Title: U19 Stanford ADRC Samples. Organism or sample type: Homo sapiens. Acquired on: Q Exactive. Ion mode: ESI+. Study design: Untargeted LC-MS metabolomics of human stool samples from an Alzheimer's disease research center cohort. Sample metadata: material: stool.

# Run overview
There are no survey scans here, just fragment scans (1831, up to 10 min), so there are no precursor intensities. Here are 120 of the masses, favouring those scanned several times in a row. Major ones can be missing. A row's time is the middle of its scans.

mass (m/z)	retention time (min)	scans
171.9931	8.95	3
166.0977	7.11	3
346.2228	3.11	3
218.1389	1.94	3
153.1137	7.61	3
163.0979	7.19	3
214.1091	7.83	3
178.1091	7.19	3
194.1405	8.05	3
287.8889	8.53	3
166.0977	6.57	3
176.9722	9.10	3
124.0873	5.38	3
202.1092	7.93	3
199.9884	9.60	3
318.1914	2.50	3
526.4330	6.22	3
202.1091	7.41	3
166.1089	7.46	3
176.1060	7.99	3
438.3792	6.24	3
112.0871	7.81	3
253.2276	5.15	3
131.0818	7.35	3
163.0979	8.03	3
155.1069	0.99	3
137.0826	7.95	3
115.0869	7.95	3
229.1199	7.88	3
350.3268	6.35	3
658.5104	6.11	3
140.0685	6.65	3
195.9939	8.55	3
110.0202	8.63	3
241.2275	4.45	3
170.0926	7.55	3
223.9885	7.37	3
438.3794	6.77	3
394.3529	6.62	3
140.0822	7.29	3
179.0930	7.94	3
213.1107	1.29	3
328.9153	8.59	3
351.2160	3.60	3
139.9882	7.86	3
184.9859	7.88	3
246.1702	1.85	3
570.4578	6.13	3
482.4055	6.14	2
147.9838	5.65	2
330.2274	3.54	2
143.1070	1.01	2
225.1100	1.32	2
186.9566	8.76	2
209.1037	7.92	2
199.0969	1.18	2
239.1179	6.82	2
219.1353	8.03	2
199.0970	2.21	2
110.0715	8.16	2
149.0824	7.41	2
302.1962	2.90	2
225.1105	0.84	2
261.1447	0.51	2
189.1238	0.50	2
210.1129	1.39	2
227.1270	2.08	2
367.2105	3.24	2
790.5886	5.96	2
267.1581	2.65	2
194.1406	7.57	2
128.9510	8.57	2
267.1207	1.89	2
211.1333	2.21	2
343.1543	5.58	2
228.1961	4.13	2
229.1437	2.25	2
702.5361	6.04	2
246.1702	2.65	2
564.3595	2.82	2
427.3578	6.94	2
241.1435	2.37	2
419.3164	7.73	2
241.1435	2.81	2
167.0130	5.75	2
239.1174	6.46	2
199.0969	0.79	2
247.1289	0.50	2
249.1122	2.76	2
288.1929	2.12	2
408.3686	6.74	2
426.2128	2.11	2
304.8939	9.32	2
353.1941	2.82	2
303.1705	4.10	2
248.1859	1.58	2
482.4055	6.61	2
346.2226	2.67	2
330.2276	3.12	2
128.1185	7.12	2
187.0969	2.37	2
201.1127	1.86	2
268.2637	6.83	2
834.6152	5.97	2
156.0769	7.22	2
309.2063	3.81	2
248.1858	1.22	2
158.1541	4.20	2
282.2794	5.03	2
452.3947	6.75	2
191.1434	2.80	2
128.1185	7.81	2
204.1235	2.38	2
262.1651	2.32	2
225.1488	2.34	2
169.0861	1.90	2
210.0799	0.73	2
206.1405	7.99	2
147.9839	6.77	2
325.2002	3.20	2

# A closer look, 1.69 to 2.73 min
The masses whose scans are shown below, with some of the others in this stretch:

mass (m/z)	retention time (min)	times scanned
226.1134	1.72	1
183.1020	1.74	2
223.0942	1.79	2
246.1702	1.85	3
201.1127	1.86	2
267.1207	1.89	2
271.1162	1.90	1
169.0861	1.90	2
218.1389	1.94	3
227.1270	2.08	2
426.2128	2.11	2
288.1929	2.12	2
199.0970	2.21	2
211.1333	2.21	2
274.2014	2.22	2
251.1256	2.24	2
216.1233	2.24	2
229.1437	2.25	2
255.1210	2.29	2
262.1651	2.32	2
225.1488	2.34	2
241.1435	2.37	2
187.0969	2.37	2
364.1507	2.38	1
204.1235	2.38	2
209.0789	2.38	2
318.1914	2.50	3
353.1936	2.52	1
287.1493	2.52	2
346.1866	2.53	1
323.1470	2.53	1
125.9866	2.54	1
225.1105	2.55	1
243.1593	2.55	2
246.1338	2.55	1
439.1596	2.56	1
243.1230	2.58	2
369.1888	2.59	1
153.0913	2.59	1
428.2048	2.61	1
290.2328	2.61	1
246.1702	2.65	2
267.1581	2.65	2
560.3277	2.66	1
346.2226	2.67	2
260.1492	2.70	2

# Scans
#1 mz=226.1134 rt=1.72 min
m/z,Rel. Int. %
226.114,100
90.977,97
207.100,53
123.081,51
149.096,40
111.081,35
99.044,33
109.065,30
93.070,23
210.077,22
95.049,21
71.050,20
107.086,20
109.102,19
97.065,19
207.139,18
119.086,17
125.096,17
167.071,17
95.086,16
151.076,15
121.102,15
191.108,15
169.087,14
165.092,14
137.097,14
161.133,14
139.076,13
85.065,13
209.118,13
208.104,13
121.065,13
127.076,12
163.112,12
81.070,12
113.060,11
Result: Ion formula probably C10H18NaO4+. What was isolated is the M+1 isotope of that ion. (p = 0.51)

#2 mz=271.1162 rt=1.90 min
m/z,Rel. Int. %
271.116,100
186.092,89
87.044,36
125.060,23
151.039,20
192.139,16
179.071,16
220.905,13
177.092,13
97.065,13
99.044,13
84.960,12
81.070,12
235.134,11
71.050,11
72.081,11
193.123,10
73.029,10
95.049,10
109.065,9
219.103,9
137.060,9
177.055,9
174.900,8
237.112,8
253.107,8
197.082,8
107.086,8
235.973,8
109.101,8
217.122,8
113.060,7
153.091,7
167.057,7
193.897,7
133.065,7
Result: Fragments with one fitting formula: 167.057 C6H7N4O2+, 137.060 C8H9O2+, 125.060 C7H9O2+, 113.060 C6H9O2+, 109.101 C8H13+, 109.065 C7H9O+, 107.086 C8H11+, 99.044 C5H7O2+, 97.065 C6H9O+, 95.049 C6H7O+, 87.044 C4H7O2+, 81.070 C6H9+, 73.029 C3H5O2+, 72.081 C4H10N+, 71.050 C4H7O+.

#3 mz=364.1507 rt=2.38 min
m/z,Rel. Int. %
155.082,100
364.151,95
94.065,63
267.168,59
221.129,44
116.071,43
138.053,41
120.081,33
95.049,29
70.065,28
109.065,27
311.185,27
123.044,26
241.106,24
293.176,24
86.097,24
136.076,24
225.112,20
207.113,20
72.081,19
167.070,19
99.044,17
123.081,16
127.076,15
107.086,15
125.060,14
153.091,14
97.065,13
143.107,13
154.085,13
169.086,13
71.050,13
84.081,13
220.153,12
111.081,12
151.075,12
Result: Ion formula probably C17H22N3O6+. (p = 0.59).
Fragment ions: m/z 70.065 C4H8N+; m/z 71.050 C4H7O+; m/z 72.081 C4H10N+; m/z 84.081 C5H10N+; m/z 86.097 C5H12N+; m/z 94.065 C6H8N+; m/z 95.049 C6H7O+; m/z 97.065 C6H9O+; m/z 99.044 C5H7O2+; m/z 107.086 C8H11+; m/z 109.065 C7H9O+; m/z 111.081 C7H11O+; m/z 116.071 C5H10NO2+; m/z 120.081 C8H10N+; m/z 123.044 C7H7O2+; m/z 123.081 C8H11O+; m/z 125.060 C7H9O2+; m/z 127.076 C7H11O2+; m/z 136.076 C8H10NO+; m/z 143.107 C8H15O2+; m/z 151.075 C9H11O2+; m/z 153.091 C9H13O2+; m/z 155.082 C7H11N2O2+; m/z 167.070 C9H11O3+; m/z 169.086 C9H13O3+; m/z 207.113 C11H15N2O2+; m/z 221.129 C12H17N2O2+; m/z 225.112 C12H17O4+; m/z 241.106 C10H15N3O4+•; m/z 364.151 precursor

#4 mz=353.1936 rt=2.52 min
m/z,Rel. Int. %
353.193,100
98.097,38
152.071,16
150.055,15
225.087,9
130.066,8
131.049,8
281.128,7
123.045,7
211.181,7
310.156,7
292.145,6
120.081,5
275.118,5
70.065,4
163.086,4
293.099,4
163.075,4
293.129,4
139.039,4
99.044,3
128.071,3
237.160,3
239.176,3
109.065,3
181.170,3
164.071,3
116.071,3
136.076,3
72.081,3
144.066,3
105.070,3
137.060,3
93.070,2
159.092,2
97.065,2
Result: Fragments with one fitting formula: 163.086 C9H11N2O+, 159.092 C10H11N2+, 152.071 C8H10NO2+, 144.066 C6H10NO3+, 139.039 C7H7O3+, 136.076 C8H10NO+, 130.066 C9H8N+, 128.071 C6H10NO2+, 123.045 C7H7O2+, 120.081 C8H10N+, 116.071 C5H10NO2+, 109.065 C7H9O+, 105.070 C8H9+, 99.044 C5H7O2+, 98.097 C6H12N+, 97.065 C6H9O+, 93.070 C7H9+, 72.081 C4H10N+, 70.065 C4H8N+. Commonly read as 130.066 (indole methylene), though other structures fit. Candidate ion formulas, none certain: C15H25N6O4+, score 0.19.

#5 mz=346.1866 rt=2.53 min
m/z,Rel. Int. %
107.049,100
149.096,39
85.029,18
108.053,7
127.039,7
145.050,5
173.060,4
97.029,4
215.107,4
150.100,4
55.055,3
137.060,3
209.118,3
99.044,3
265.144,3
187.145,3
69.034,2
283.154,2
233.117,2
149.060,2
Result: [M+NH4]+ of C16H24O7; a weak lead is Rhododendrin, CC(CCc1ccc(O)cc1)OC1OC(CO)C(O)C(O)C1O or something close to it. (p = 0.69). Class: Fatty Acyls.
Fragment ions: m/z 85.029 C4H5O2+; m/z 97.029 C5H5O2+; m/z 107.049 C7H7O+; m/z 127.039 C6H7O3+; m/z 145.050 C6H9O4+; m/z 149.096 C10H13O+; m/z 173.060 C11H9O2+; m/z 215.107 C14H15O2+

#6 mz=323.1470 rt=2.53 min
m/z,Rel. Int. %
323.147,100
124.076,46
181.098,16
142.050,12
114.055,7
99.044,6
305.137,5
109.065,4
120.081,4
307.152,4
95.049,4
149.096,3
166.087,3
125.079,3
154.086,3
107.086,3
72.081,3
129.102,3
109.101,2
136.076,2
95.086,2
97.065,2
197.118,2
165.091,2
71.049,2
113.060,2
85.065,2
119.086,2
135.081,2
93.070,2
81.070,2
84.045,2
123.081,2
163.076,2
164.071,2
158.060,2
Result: The ion is C15H24NaO6+. This ion alone may not settle the call.

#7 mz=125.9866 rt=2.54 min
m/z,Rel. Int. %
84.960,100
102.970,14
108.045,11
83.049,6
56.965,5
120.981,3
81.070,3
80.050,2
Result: Likely calcium adduct ion: CaC3H4NO2+. (p = 0.65)

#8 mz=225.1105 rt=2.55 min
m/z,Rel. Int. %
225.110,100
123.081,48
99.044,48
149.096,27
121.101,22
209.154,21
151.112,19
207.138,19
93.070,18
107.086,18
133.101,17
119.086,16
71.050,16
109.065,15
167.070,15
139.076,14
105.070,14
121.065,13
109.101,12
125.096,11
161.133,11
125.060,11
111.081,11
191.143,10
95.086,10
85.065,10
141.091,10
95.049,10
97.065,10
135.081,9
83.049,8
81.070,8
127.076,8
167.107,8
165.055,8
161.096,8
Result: Ion formula probably C10H18NaO4+. This spectrum alone may not be enough to confirm it. (p = 0.52).
Fragment ions: m/z 71.050 C4H7O+; m/z 81.070 C6H9+; m/z 83.049 C5H7O+; m/z 85.065 C5H9O+; m/z 93.070 C7H9+; m/z 95.049 C6H7O+; m/z 95.086 C7H11+; m/z 97.065 C6H9O+; m/z 99.044 C5H7O2+; m/z 105.070 C8H9+; m/z 107.086 C8H11+; m/z 109.065 C7H9O+; m/z 109.101 C8H13+; m/z 111.081 C7H11O+; m/z 119.086 C9H11+; m/z 121.065 C8H9O+; m/z 121.101 C9H13+; m/z 123.081 C8H11O+; m/z 125.060 C7H9O2+; m/z 125.096 C8H13O+; m/z 127.076 C7H11O2+ (loss of C3H7NaO2); m/z 133.101 C10H13+; m/z 135.081 C9H11O+; m/z 139.076 C8H11O2+; m/z 141.091 C8H13O2+ (loss of C2H5NaO2); m/z 149.096 C10H13O+; m/z 151.112 C10H15O+; m/z 167.107 C10H15O2+; m/z 225.110 precursor

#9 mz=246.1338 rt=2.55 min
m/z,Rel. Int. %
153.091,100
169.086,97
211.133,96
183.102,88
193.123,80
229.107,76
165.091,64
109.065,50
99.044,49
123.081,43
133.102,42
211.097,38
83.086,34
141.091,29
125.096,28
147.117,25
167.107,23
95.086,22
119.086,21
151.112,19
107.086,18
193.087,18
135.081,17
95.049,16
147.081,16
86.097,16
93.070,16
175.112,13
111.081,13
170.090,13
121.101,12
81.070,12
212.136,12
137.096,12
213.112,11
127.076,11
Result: Likely formula C11H16O5 ([M+NH4]+, ion C11H20NO5+). (p = 0.79).
Fragment ions: m/z 81.070 C6H9+; m/z 83.086 C6H11+; m/z 93.070 C7H9+; m/z 95.049 C6H7O+; m/z 95.086 C7H11+; m/z 99.044 C5H7O2+; m/z 107.086 C8H11+; m/z 109.065 C7H9O+; m/z 111.081 C7H11O+; m/z 119.086 C9H11+; m/z 121.101 C9H13+; m/z 123.081 C8H11O+; m/z 125.096 C8H13O+; m/z 127.076 C7H11O2+; m/z 133.102 C10H13+; m/z 135.081 C9H11O+; m/z 137.096 C9H13O+; m/z 141.091 C8H13O2+; m/z 147.081 C10H11O+; m/z 151.112 C10H15O+ (loss of CH5NO4); m/z 153.091 C9H13O2+ (loss of C2H7NO3); m/z 165.091 C10H13O2+; m/z 167.107 C10H15O2+ (loss of CH5NO3); m/z 169.086 C9H13O3+ (loss of C2H7NO2); m/z 183.102 C10H15O3+ (loss of CH5NO2); m/z 193.087 C11H13O3+ (loss of 2 H2O + NH3); m/z 211.097 C11H15O4+ (loss of H2O + NH3); m/z 229.107 C11H17O5+ (loss of NH3)

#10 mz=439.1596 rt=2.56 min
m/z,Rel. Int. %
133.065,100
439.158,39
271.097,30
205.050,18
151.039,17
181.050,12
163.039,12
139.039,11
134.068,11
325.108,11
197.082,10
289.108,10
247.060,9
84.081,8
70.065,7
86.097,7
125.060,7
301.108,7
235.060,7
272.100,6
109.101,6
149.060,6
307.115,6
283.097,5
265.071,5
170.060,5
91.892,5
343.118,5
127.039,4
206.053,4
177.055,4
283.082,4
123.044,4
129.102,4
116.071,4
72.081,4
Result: Likely formula C21H26O10 ([M+H]+, ion C21H27O10+). (p = 0.88).
Fragment ions: m/z 109.101 C8H13+; m/z 123.044 C7H7O2+; m/z 125.060 C7H9O2+; m/z 127.039 C6H7O3+; m/z 133.065 C9H9O+; m/z 139.039 C7H7O3+; m/z 149.060 C9H9O2+; m/z 151.039 C8H7O3+; m/z 163.039 C9H7O3+; m/z 177.055 C10H9O3+; m/z 181.050 C9H9O4+; m/z 197.082 C10H13O4+; m/z 205.050 C11H9O4+; m/z 235.060 C12H11O5+; m/z 247.060 C13H11O5+; m/z 265.071 C13H13O6+; m/z 271.097 C16H15O4+; m/z 283.082 C13H15O7+; m/z 289.108 C16H17O5+; m/z 301.108 C17H17O5+; m/z 325.108 C19H17O5+; m/z 343.118 C19H19O6+; m/z 439.158 precursor
Candidates for C21H26O10 [M+H]+, with the chance of each: OCC1OC(c2c(O)cc(O)c(CC(O)Cc3cccc(O)c3)c2O)C(O)C(O)C1O (in silico) 0.15; not listed 0.85

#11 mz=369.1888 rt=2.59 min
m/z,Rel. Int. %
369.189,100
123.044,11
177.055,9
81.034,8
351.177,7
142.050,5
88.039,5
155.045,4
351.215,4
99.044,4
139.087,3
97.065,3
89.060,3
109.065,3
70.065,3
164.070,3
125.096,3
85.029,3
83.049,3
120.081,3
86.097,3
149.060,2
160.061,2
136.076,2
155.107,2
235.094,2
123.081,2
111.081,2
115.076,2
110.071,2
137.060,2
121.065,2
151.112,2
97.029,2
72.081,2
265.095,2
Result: Candidate ion formulas, none certain: C15H25N6O5+, score 0.84. Top candidate: [M+H]+ of C15H24N6O5. Assuming C15H25N6O5+: assigned ions: 351.177 C15H23N6O4+, 235.094 C9H11N6O2+, 177.055 C10H9O3+, 164.070 C9H10NO2+, 160.061 C6H10NO4+, 155.107 C9H15O2+, 155.045 C6H7N2O3+, 151.112 C10H15O+, 149.060 C9H9O2+, 142.050 C6H8NO3+, 139.087 C7H11N2O+, 137.060 C8H9O2+, 136.076 C8H10NO+, 125.096 C8H13O+, 123.081 C8H11O+, 123.044 C7H7O2+, 121.065 C8H9O+, 120.081 C8H10N+, 115.076 C6H11O2+, 111.081 C7H11O+, 110.071 C5H8N3+, 109.065 C7H9O+, 99.044 C5H7O2+, 97.065 C6H9O+, 97.029 C5H5O2+, 89.060 C4H9O2+, 88.039 C3H6NO2+, 86.097 C5H12N+, 85.029 C4H5O2+, 83.049 C5H7O+, 81.034 C5H5O+, 72.081 C4H10N+, 70.065 C4H8N+.

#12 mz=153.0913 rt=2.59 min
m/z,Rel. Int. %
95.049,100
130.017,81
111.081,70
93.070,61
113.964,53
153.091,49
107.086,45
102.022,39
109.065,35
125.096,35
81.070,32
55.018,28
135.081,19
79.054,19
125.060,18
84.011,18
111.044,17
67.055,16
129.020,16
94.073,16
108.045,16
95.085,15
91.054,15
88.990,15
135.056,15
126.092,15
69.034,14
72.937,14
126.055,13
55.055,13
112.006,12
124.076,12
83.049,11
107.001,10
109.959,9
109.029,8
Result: Likely formula C9H12O2 ([M+H]+, ion C9H13O2+). (p = 0.89).
Fragment ions: m/z 55.018 C3H3O+ (loss of C6H10O); m/z 55.055 C4H7+ (loss of C5H6O2); m/z 67.055 C5H7+ (loss of C4H6O2); m/z 69.034 C4H5O+ (loss of C5H8O); m/z 79.054 C6H7+ (loss of C3H6O2); m/z 81.070 C6H9+ (loss of C3H4O2); m/z 83.049 C5H7O+ (loss of C4H6O); m/z 91.054 C7H7+ (loss of C2H6O2); m/z 93.070 C7H9+ (loss of C2H4O2); m/z 95.049 C6H7O+ (loss of C3H6O); m/z 95.085 C7H11+ (loss of C2H2O2); m/z 107.086 C8H11+ (loss of CH2O2); m/z 109.029 C6H5O2+ (loss of C3H8); m/z 109.065 C7H9O+ (loss of C2H4O); m/z 111.044 C6H7O2+ (loss of C3H6); m/z 111.081 C7H11O+ (loss of C2H2O); m/z 125.060 C7H9O2+ (loss of C2H4); m/z 125.096 C8H13O+ (loss of CO); m/z 135.081 C9H11O+ (loss of H2O); m/z 153.091 precursor

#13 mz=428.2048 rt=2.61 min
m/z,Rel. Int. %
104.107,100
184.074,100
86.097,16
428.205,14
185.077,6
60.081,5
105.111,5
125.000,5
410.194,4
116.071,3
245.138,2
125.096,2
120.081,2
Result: Probably LPC 9:1;O2, C17H34NO9P, as [M+H]+. (p = 0.78).
Fragment ions: m/z 60.081 C3H10N+; m/z 86.097 C5H12N+; m/z 104.107 C5H14NO+; m/z 125.000 C2H6O4P+; m/z 184.074 C5H15NO4P+; m/z 410.194 C17H33NO8P+ (loss of H2O); m/z 428.205 precursor

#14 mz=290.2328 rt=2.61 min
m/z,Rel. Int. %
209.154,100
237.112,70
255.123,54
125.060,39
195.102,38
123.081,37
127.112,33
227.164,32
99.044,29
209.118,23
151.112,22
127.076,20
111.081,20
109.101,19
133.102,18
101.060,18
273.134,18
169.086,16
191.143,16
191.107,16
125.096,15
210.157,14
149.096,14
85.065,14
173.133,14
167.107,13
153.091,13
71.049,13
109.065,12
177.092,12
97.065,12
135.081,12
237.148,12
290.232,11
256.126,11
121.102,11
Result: Ion formula probably C15H32NO4+. (p = 0.61).
Fragment ions: m/z 71.049 C4H7O+; m/z 85.065 C5H9O+; m/z 97.065 C6H9O+; m/z 99.044 C5H7O2+; m/z 101.060 C5H9O2+; m/z 109.065 C7H9O+; m/z 109.101 C8H13+; m/z 111.081 C7H11O+; m/z 121.102 C9H13+; m/z 123.081 C8H11O+; m/z 125.060 C7H9O2+; m/z 125.096 C8H13O+; m/z 127.076 C7H11O2+; m/z 127.112 C8H15O+; m/z 133.102 C10H13+; m/z 135.081 C9H11O+; m/z 149.096 C10H13O+; m/z 151.112 C10H15O+; m/z 153.091 C9H13O2+; m/z 173.133 C13H17+; m/z 191.143 C13H19O+; m/z 209.154 C13H21O2+; m/z 227.164 C13H23O3+; m/z 290.232 precursor

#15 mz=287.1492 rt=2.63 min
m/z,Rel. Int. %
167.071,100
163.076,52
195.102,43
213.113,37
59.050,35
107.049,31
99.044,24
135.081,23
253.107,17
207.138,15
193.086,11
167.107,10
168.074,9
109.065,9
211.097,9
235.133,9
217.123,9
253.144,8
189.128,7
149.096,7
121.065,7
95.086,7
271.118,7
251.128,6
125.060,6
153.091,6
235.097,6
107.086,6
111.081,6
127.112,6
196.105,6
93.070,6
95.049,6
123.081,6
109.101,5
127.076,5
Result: Likely formula C14H22O6 ([M+H]+, ion C14H23O6+). (p = 0.83).
Fragment ions: m/z 59.050 C3H7O+; m/z 93.070 C7H9+; m/z 95.049 C6H7O+; m/z 95.086 C7H11+; m/z 99.044 C5H7O2+; m/z 107.049 C7H7O+; m/z 107.086 C8H11+; m/z 109.065 C7H9O+; m/z 109.101 C8H13+; m/z 111.081 C7H11O+; m/z 121.065 C8H9O+; m/z 123.081 C8H11O+; m/z 125.060 C7H9O2+; m/z 127.076 C7H11O2+; m/z 127.112 C8H15O+; m/z 135.081 C9H11O+; m/z 149.096 C10H13O+; m/z 153.091 C9H13O2+; m/z 167.071 C9H11O3+; m/z 167.107 C10H15O2+; m/z 189.128 C13H17O+; m/z 193.086 C11H13O3+; m/z 195.102 C11H15O3+ (loss of C3H8O3); m/z 207.138 C13H19O2+ (loss of CH4O4); m/z 211.097 C11H15O4+ (loss of C3H8O2); m/z 213.113 C11H17O4+ (loss of C3H6O2); m/z 235.097 C13H15O4+; m/z 251.128 C14H19O4+ (loss of 2 H2O); m/z 253.107 C13H17O5+; m/z 271.118 C13H19O6+ (loss of CH4)
Candidates for C14H22O6 [M+H]+, with the chance of each: COc1cc(CCCO)cc(OC)c1OC(CO)CO 0.13; not listed 0.87

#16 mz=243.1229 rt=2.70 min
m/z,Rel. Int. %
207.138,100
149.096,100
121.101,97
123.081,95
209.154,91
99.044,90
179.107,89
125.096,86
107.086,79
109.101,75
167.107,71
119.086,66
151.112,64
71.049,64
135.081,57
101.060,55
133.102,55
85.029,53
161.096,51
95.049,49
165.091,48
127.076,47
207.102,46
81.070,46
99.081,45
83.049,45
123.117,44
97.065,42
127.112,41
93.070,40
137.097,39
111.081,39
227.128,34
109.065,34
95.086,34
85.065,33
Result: Ion formula probably C12H19O5+. (p = 0.74).
Fragment ions: m/z 71.049 C4H7O+; m/z 81.070 C6H9+; m/z 83.049 C5H7O+; m/z 85.029 C4H5O2+; m/z 85.065 C5H9O+; m/z 93.070 C7H9+; m/z 95.049 C6H7O+; m/z 95.086 C7H11+; m/z 97.065 C6H9O+; m/z 99.044 C5H7O2+; m/z 99.081 C6H11O+; m/z 101.060 C5H9O2+; m/z 107.086 C8H11+; m/z 109.065 C7H9O+; m/z 109.101 C8H13+; m/z 111.081 C7H11O+; m/z 119.086 C9H11+; m/z 121.101 C9H13+; m/z 123.081 C8H11O+; m/z 123.117 C9H15+; m/z 125.096 C8H13O+; m/z 127.076 C7H11O2+; m/z 127.112 C8H15O+; m/z 133.102 C10H13+; m/z 135.081 C9H11O+; m/z 137.097 C9H13O+; m/z 149.096 C10H13O+ (loss of C2H6O4); m/z 151.112 C10H15O+ (loss of C2H4O4); m/z 161.096 C11H13O+; m/z 165.091 C10H13O2+ (loss of C2H6O3); m/z 167.107 C10H15O2+ (loss of C2H4O3); m/z 179.107 C11H15O2+ (loss of CH2O2 + H2O); m/z 207.102 C12H15O3+ (loss of 2 H2O)

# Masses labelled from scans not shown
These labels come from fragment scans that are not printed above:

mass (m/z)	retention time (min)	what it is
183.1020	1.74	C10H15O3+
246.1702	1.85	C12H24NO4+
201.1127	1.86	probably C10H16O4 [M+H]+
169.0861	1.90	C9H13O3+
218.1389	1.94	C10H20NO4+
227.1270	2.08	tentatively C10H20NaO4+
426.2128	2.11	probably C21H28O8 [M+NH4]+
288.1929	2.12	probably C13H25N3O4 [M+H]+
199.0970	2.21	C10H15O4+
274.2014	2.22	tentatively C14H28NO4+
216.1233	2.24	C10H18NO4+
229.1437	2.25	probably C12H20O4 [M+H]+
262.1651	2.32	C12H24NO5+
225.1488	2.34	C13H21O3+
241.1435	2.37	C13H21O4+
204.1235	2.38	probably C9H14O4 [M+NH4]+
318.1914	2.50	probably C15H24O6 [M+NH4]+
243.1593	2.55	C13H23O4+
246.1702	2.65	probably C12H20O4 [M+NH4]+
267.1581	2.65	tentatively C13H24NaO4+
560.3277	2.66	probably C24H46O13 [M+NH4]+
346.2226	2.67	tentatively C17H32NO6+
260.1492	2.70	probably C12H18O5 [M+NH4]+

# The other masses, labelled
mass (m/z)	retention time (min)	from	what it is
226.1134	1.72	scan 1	perhaps an isotope peak of C10H18NaO4+
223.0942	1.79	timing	probably [M+Na]+ of the molecule that gives 201.1127 (C10H16O4)
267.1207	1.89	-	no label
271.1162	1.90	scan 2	no label
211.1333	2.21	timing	probably [M+H-H2O]+ of the molecule that gives 229.1437 (C12H20O4)
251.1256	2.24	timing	probably [M+Na]+ of the molecule that gives 229.1437 (C12H20O4)
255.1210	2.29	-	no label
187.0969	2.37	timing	probably [M+H]+ of the molecule that gives 204.1235 (C9H14O4)
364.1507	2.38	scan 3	tentatively C17H22N3O6+
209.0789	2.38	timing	probably [M+Na]+ of the molecule that gives 204.1235 (C9H14O4)
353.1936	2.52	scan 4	no label
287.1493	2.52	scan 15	probably C14H22O6 [M+H]+
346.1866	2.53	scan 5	tentatively Rhododendrin or an isomer, C16H24O7 [M+NH4]+
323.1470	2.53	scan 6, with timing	probably [M+Na]+ of the molecule that gives 318.1914 (C15H24O6)
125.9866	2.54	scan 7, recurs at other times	probably a calcium adduct ion (perhaps background, or a peak's tail)
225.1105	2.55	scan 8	tentatively C10H18NaO4+
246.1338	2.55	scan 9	probably C11H16O5 [M+NH4]+
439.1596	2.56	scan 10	probably C21H26O10 [M+H]+
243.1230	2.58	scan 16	tentatively C12H19O5+
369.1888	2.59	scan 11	no label
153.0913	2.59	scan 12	probably C9H12O2 [M+H]+
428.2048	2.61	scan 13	likely LPC 9:1;O2, C17H34NO9P [M+H]+
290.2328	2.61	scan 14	tentatively C15H32NO4+

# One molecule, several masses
- At 1.86 min, 2 masses probably come from one molecule, C10H16O4: 201.1127 [M+H]+ and 223.0942 [M+Na]+.
- At 2.25 min, 3 masses probably come from one molecule, C12H20O4: 229.1437 [M+H]+, 251.1256 [M+Na]+ and 211.1333 [M+H-H2O]+.
- At 2.38 min, 3 masses probably come from one molecule, C9H14O4: 204.1235 [M+NH4]+, 187.0969 [M+H]+ and 209.0789 [M+Na]+.
- At 2.50 min, 2 masses probably come from one molecule, C15H24O6: 318.1914 [M+NH4]+ and 323.1470 [M+Na]+.